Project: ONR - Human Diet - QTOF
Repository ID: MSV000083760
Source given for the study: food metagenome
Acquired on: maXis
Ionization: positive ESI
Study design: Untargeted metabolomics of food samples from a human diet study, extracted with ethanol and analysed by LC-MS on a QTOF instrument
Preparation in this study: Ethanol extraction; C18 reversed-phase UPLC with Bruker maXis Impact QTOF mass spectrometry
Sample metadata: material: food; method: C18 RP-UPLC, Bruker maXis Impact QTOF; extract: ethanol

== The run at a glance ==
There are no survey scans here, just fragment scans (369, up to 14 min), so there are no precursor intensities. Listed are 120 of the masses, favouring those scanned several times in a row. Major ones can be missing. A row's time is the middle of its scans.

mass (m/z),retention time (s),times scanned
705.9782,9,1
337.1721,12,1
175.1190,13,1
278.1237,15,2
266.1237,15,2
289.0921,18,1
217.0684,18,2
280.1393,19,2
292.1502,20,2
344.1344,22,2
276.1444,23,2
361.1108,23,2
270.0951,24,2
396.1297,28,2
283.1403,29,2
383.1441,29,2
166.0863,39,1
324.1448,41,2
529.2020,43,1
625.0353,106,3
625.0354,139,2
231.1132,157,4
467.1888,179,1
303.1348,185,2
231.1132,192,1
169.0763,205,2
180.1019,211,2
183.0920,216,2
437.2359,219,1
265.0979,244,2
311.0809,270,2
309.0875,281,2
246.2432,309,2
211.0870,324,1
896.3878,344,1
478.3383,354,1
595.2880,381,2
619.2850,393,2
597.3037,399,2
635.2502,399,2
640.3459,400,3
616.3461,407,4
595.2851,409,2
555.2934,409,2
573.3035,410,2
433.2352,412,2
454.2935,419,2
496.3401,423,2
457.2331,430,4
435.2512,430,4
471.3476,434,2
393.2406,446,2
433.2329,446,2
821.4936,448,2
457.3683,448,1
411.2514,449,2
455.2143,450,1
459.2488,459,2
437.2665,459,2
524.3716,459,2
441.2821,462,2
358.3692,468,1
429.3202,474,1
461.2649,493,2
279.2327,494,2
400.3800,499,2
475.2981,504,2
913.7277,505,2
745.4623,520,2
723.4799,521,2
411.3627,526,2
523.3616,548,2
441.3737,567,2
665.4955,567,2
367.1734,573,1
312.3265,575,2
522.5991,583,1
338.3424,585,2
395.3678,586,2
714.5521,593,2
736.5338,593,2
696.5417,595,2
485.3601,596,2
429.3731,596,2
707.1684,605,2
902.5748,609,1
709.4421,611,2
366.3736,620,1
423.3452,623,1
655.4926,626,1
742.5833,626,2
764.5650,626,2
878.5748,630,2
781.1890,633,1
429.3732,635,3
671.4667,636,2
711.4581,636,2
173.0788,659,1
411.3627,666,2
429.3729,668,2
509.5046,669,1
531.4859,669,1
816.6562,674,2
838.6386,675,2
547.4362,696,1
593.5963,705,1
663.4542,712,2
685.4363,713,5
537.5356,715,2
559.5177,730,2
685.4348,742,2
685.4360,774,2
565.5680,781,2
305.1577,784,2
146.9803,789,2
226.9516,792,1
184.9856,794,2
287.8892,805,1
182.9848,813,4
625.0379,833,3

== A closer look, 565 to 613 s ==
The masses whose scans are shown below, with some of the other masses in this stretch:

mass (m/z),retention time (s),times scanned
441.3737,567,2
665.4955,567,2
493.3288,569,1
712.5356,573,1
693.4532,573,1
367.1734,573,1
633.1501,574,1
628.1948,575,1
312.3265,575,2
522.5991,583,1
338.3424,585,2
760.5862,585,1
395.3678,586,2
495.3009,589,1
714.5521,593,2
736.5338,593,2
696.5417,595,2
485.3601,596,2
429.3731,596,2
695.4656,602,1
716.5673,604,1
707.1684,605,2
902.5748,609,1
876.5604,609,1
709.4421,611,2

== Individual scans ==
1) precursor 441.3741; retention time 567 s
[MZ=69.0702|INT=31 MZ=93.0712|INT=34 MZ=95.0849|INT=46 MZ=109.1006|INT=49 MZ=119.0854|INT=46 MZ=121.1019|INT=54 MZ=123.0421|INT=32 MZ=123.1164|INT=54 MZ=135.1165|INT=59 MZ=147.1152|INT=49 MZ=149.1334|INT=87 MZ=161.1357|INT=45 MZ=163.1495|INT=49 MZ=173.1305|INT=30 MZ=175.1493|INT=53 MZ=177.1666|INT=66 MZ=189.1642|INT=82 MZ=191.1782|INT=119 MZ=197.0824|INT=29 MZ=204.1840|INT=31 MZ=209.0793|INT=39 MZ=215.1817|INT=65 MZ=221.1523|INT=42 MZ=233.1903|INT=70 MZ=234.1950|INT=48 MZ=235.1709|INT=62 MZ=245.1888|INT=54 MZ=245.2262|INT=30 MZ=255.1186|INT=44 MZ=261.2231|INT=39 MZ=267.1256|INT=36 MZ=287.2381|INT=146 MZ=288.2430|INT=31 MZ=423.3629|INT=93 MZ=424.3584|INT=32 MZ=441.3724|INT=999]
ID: Ion formula C30H49O2+; adduct and structure open.

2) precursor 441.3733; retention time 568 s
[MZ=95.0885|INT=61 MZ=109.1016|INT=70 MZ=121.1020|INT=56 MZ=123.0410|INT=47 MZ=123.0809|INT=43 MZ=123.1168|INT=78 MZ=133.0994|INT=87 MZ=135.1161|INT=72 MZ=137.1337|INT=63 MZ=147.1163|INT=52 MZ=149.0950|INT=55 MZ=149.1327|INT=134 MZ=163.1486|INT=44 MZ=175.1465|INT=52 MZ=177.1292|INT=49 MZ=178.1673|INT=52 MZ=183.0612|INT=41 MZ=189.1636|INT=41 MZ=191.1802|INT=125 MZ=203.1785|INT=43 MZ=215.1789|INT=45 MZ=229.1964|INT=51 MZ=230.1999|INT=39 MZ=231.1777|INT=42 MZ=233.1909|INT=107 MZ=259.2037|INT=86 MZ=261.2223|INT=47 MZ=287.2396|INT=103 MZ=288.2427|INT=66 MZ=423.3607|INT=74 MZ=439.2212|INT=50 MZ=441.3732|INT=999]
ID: Ion formula C30H49O2+; adduct and structure open. (p = 1.00).
Assigned peaks: m/z 109.1016 C8H13+; m/z 121.1020 C9H13+; m/z 123.0809 C8H11O+; m/z 123.1168 C9H15+; m/z 135.1161 C10H15+; m/z 147.1163 C11H15+; m/z 149.1327 C11H17+; m/z 163.1486 C12H19+; m/z 189.1636 C14H21+; m/z 191.1802 C14H23+; m/z 203.1785 C15H23+; m/z 215.1789 C16H23+; m/z 233.1909 C16H25O+; m/z 261.2223 C18H29O+; m/z 423.3607 C30H47O+ (loss of H2O); m/z 441.3732 C30H49O2+ precursor

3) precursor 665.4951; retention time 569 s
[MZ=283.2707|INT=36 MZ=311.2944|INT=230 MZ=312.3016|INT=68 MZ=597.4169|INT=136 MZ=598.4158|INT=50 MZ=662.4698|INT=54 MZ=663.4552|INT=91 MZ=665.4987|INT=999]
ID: Tentative composition C37H70NaO8+. This scan alone may not settle the call.

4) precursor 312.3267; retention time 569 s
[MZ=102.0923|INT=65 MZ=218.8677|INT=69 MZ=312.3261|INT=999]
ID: Ion formula C20H42NO+; adduct and structure open. This scan alone may not settle the call.

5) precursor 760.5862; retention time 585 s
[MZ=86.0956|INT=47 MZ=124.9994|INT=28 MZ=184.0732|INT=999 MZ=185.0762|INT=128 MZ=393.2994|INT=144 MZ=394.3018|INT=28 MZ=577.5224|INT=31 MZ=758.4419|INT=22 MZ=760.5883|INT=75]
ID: Level 3: PC 34:1 | C42H82NO8P | [M+H]+. Sum composition; the individual chains are not resolved.
Assigned peaks: m/z 86.0956 C5H12N+; m/z 184.0732 C5H15NO4P+; m/z 393.2994 C24H41O4+; m/z 760.5883 C42H83NO8P+ precursor

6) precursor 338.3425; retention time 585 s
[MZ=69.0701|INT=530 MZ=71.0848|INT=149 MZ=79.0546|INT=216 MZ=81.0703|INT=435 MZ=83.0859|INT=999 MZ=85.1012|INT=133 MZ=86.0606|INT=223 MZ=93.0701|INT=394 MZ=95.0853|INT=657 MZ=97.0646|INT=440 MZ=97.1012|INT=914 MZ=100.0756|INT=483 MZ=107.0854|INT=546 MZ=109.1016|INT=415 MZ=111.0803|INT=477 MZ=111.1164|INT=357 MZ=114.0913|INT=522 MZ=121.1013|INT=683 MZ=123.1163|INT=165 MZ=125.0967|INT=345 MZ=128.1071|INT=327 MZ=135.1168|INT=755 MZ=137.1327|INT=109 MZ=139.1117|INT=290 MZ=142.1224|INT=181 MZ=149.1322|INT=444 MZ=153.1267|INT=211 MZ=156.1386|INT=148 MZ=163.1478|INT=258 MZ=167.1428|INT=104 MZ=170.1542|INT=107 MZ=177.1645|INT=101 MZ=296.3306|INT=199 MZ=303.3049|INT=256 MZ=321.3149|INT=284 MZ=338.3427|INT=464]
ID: Likely formula C22H43NO ([M+H]+, ion C22H44NO+). (p = 0.97).
Assigned peaks: m/z 69.0701 C5H9+; m/z 71.0848 C5H11+; m/z 79.0546 C6H7+; m/z 81.0703 C6H9+; m/z 83.0859 C6H11+; m/z 85.1012 C6H13+; m/z 86.0606 C4H8NO+; m/z 93.0701 C7H9+; m/z 95.0853 C7H11+; m/z 97.0646 C6H9O+; m/z 97.1012 C7H13+; m/z 100.0756 C5H10NO+; m/z 107.0854 C8H11+; m/z 109.1016 C8H13+; m/z 111.0803 C7H11O+; m/z 111.1164 C8H15+; m/z 114.0913 C6H12NO+; m/z 121.1013 C9H13+; m/z 123.1163 C9H15+; m/z 125.0967 C8H13O+; m/z 128.1071 C7H14NO+; m/z 135.1168 C10H15+; m/z 137.1327 C10H17+; m/z 139.1117 C9H15O+; m/z 142.1224 C8H16NO+; m/z 149.1322 C11H17+; m/z 153.1267 C10H17O+; m/z 156.1386 C9H18NO+; m/z 163.1478 C12H19+; m/z 167.1428 C11H19O+; m/z 170.1542 C10H20NO+; m/z 177.1645 C13H21+; m/z 296.3306 C20H42N+ (loss of C2H2O); m/z 303.3049 C22H39+ (loss of H2O + NH3); m/z 321.3149 C22H41O+ (loss of NH3); m/z 338.3427 C22H44NO+ precursor

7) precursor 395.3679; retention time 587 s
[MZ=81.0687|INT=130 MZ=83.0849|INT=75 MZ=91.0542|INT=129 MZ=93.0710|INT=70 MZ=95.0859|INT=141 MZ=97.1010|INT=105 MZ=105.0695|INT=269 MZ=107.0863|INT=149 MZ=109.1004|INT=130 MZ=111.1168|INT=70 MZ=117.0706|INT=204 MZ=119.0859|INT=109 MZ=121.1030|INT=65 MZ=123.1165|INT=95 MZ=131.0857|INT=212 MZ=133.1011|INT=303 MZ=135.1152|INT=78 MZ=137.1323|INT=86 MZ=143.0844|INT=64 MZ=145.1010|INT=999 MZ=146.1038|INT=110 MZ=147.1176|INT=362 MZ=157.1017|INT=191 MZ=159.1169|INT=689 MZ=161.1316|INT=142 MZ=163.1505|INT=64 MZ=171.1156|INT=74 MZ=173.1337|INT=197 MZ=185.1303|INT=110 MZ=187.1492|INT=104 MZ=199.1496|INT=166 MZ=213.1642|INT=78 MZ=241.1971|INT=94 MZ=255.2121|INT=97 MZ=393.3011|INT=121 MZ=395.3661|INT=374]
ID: Tentative composition C29H47+. (p = 0.88). Class: Steroids and steroid derivatives.
Assigned peaks: m/z 83.0849 C6H11+; m/z 91.0542 C7H7+; m/z 95.0859 C7H11+; m/z 97.1010 C7H13+; m/z 105.0695 C8H9+; m/z 107.0863 C8H11+; m/z 109.1004 C8H13+; m/z 111.1168 C8H15+; m/z 117.0706 C9H9+; m/z 119.0859 C9H11+; m/z 123.1165 C9H15+; m/z 131.0857 C10H11+; m/z 133.1011 C10H13+; m/z 137.1323 C10H17+; m/z 145.1010 C11H13+; m/z 147.1176 C11H15+; m/z 157.1017 C12H13+; m/z 159.1169 C12H15+; m/z 161.1316 C12H17+; m/z 213.1642 C16H21+; m/z 395.3661 C29H47+ precursor
Chance of each structure: Ikshusterol, CCC(CCC(C)C1CCC2C3C(O)C=C4CC(O)CCC4(C)C3CCC12C)C(C)C as [M+H-2H2O]+ (0.19); Stigmast-4-ene-3,6-diol, CCC(CCC(C)C1CCC2C3CC(O)C4=CC(O)CCC4(C)C3CCC12C)C(C)C as [M+H-2H2O]+ (0.04); CCC(CCC(C)C1CCC2C3C=CC4=CC=CCC4(C)C3CCC12C)C(C)C as [M+H]+ (0.04); something else (0.73)

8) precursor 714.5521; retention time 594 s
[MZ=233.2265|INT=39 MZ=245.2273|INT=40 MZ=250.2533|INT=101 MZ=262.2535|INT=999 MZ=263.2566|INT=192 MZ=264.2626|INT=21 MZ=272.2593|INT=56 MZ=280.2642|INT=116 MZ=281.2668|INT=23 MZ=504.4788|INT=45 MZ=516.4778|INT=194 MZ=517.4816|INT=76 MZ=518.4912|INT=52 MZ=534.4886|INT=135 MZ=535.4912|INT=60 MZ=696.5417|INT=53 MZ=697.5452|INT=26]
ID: Tentatively the lipid HexCer 34:2;O3 (C40H75NO9, [M+H]+). (p = 0.53).
Assigned peaks: m/z 250.2533 C17H32N+; m/z 262.2535 C18H32N+; m/z 272.2593 C16H34NO2+; m/z 280.2642 C18H34NO+; m/z 504.4788 C33H62NO2+; m/z 516.4778 C34H62NO2+; m/z 518.4912 C34H64NO2+; m/z 534.4886 C34H64NO3+; m/z 696.5417 C40H74NO8+ (loss of H2O)

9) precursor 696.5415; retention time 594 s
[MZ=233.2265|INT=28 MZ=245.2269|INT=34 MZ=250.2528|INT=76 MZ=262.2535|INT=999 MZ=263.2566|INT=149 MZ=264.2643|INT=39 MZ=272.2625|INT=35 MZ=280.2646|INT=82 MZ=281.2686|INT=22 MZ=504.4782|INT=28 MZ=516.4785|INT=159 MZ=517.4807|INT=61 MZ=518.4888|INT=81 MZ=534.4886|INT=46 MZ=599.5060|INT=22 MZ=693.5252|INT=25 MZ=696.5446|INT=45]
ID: Comes out with scan 8, and together they fit one molecule, C40H75NO9, as [M+H]+ there and [M+H-H2O]+ here. The ion is then C40H74NO8+.
Assigned peaks: m/z 250.2528 C17H32N+; m/z 262.2535 C18H32N+; m/z 280.2646 C18H34NO+; m/z 516.4785 C34H62NO2+; m/z 534.4886 C34H64NO3+; m/z 696.5446 C40H74NO8+ precursor

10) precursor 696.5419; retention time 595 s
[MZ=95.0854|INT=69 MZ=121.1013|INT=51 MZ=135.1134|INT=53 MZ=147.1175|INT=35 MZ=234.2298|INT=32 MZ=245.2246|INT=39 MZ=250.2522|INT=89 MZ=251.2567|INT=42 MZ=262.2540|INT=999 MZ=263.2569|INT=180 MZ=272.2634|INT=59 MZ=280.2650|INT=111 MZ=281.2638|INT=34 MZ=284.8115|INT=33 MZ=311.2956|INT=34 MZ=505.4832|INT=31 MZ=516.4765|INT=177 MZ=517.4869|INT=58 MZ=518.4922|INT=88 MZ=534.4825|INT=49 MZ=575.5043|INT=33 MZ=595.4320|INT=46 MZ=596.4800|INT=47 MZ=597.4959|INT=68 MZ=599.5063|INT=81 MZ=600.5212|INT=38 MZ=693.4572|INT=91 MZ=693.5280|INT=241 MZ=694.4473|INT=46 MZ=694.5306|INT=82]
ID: Comes out with scan 8, and the two masses fit one molecule, C40H75NO9, as [M+H]+ there and [M+H-H2O]+ here. Without that clue: Tentatively the lipid HexCer 34:3;O2 (C40H73NO8, [M+H]+). (p = 0.64).
Assigned peaks: m/z 95.0854 C7H11+; m/z 121.1013 C9H13+; m/z 250.2522 C17H32N+; m/z 262.2540 C18H32N+; m/z 516.4765 C34H62NO2+; m/z 518.4922 C34H64NO2+

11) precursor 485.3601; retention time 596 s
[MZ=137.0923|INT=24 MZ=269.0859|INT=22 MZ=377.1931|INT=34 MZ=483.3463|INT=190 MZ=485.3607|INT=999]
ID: Tentative composition C29H50NaO4+.

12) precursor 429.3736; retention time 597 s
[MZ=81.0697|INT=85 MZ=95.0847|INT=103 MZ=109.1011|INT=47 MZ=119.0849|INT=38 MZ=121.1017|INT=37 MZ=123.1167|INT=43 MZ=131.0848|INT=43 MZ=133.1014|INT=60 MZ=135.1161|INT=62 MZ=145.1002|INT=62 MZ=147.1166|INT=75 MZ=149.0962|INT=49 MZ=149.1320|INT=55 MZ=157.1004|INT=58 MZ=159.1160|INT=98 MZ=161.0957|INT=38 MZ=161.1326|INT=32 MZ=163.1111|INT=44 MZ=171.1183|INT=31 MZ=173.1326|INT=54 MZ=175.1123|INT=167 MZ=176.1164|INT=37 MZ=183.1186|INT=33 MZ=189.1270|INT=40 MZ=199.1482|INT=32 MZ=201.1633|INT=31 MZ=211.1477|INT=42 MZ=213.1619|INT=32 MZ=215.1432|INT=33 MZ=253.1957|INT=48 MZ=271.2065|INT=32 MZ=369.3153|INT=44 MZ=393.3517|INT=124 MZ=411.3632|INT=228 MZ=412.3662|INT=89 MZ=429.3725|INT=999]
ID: [M+H]+ of C29H48O2; a weak lead is CCC(CCC(C)C1CCC2C3C(=O)C=C4CC(O)CCC4(C)C3CCC12C)C(C)C or something close to it. (p = 0.51). Class: Steroids and steroid derivatives.
Assigned peaks: m/z 81.0697 C6H9+; m/z 95.0847 C7H11+; m/z 109.1011 C8H13+; m/z 119.0849 C9H11+; m/z 121.1017 C9H13+; m/z 123.1167 C9H15+; m/z 131.0848 C10H11+; m/z 133.1014 C10H13+; m/z 135.1161 C10H15+; m/z 145.1002 C11H13+; m/z 147.1166 C11H15+; m/z 149.0962 C10H13O+; m/z 149.1320 C11H17+; m/z 157.1004 C12H13+; m/z 159.1160 C12H15+; m/z 161.0957 C11H13O+; m/z 161.1326 C12H17+; m/z 163.1111 C11H15O+; m/z 173.1326 C13H17+; m/z 175.1123 C12H15O+; m/z 189.1270 C13H17O+; m/z 199.1482 C15H19+; m/z 201.1633 C15H21+; m/z 211.1477 C16H19+; m/z 215.1432 C15H19O+; m/z 271.2065 C19H27O+; m/z 369.3153 C26H41O+ (loss of C3H8O); m/z 393.3517 C29H45+ (loss of 2 H2O); m/z 411.3632 C29H47O+ (loss of H2O); m/z 429.3725 C29H49O2+ precursor
Chance of each structure for C29H48O2 [M+H]+: CCC(CCC(C)C1CCC2C3C(=O)C=C4CC(O)CCC4(C)C3CCC12C)C(C)C (0.24); 6alpha-hydroxystigmast-4-en-3-one, CCC(CCC(C)C1CCC2C3CC(O)C4=CC(=O)CCC4(C)C3CCC12C)C(C)C (0.10); CCC(CCC(C)C1CCC2C3C(C=O)=C4CC(O)CCC4(C)C3CCC12C)C(C)C (0.05); something else (0.61)

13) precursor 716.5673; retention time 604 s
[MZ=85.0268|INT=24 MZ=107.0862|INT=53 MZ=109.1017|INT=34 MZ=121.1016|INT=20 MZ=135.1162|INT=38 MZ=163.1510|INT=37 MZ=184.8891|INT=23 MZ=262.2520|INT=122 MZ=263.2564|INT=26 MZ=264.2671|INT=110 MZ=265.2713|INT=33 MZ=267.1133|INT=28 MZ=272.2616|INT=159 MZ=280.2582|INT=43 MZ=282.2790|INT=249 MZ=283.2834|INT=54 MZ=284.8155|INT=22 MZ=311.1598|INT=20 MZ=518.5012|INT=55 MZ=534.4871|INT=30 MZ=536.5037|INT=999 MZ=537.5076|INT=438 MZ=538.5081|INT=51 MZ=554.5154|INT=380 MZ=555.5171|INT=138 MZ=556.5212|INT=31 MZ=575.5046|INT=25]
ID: Likely formula C40H77NO9 ([M+H]+, ion C40H78NO9+). (p = 0.97). Class: Sphingolipids.
Assigned peaks: m/z 107.0862 C8H11+; m/z 262.2520 C18H32N+; m/z 282.2790 C18H36NO+; m/z 536.5037 C34H66NO3+; m/z 554.5154 C34H68NO4+

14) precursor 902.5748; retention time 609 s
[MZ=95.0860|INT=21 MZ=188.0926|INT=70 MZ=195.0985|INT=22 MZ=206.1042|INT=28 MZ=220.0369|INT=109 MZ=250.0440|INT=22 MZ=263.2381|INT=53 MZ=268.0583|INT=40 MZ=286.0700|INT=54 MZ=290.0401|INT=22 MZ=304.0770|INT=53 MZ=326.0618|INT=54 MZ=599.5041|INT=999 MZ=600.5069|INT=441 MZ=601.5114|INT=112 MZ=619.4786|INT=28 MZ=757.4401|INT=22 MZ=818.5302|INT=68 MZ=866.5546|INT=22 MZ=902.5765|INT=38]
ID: Likely formula C47H84NO13P ([M+H]+, ion C47H85NO13P+). (p = 0.97).
Assigned peaks: m/z 188.0926 C8H14NO4+; m/z 220.0369 C7H11NO5P+; m/z 263.2381 C18H31O+; m/z 268.0583 C8H15NO7P+; m/z 286.0700 C15H12NO5+; m/z 599.5041 C39H67O4+; m/z 902.5765 C47H85NO13P+ precursor
Chance of each structure for C47H84NO13P [M+H]+: CCCCCC=CCC=CCCCCCCCC(=O)OCC(COP(=O)(O)OCCNCC1(O)OCC(O)C(O)C1O)OC(=O)CCCCCCCC=CCC=CCCCCC (in silico) (0.22); something else (0.78)

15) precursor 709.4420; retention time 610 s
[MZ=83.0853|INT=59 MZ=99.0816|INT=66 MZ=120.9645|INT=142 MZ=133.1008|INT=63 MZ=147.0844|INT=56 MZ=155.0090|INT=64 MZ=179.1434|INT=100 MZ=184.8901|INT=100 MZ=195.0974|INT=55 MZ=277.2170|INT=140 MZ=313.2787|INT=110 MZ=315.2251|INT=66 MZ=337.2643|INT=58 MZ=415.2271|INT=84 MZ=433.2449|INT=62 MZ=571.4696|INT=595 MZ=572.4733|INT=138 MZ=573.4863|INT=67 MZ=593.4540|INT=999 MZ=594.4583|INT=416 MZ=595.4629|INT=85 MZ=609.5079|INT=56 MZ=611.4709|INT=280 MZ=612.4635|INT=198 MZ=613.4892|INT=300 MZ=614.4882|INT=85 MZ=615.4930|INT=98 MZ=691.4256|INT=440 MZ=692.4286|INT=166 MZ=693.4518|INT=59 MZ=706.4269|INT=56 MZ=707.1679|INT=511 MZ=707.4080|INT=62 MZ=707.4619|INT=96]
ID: Small ions: 133.1008 C10H13+, 83.0853 C6H11+.

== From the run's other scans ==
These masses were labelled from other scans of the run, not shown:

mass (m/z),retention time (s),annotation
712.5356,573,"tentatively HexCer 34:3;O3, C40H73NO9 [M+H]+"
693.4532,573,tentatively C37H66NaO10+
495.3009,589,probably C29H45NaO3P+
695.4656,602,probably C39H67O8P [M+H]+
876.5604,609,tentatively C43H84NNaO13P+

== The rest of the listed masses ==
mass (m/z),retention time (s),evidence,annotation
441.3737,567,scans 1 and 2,probably C30H49O2+
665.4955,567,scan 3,tentatively C37H70NaO8+
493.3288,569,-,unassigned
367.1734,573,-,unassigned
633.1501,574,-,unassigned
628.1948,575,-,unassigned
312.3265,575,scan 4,probably C20H42NO+
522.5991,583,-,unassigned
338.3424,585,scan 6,probably C22H43NO [M+H]+
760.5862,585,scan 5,"PC 34:1, C42H82NO8P [M+H]+"
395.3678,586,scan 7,tentatively C29H47+
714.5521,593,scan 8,"tentatively HexCer 34:2;O3, C40H75NO9 [M+H]+"
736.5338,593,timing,probably [M+Na]+ of the molecule that gives 714.5521 (tentatively HexCer 34:2;O3)
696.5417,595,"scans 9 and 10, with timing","tentatively HexCer 34:3;O2, C40H73NO8 [M+H]+, though it may just be [M+H-H2O]+ of the molecule that gives 714.5521 (tentatively HexCer 34:2;O3)"
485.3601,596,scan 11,tentatively C29H50NaO4+
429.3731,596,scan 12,"tentatively CCC(CCC(C)C1CCC2C3C(=O)C=C4CC(O)CCC4(C)C3CCC12C)C(C)C or an isomer, C29H48O2 [M+H]+"
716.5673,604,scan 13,probably C40H77NO9 [M+H]+
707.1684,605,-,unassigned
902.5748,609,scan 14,probably C47H84NO13P [M+H]+
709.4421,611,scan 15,unassigned

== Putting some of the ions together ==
- At 593 s, 2 masses probably come from one molecule, tentatively HexCer 34:2;O3 (C40H75NO9): 714.5521 [M+H]+ and 736.5338 [M+Na]+.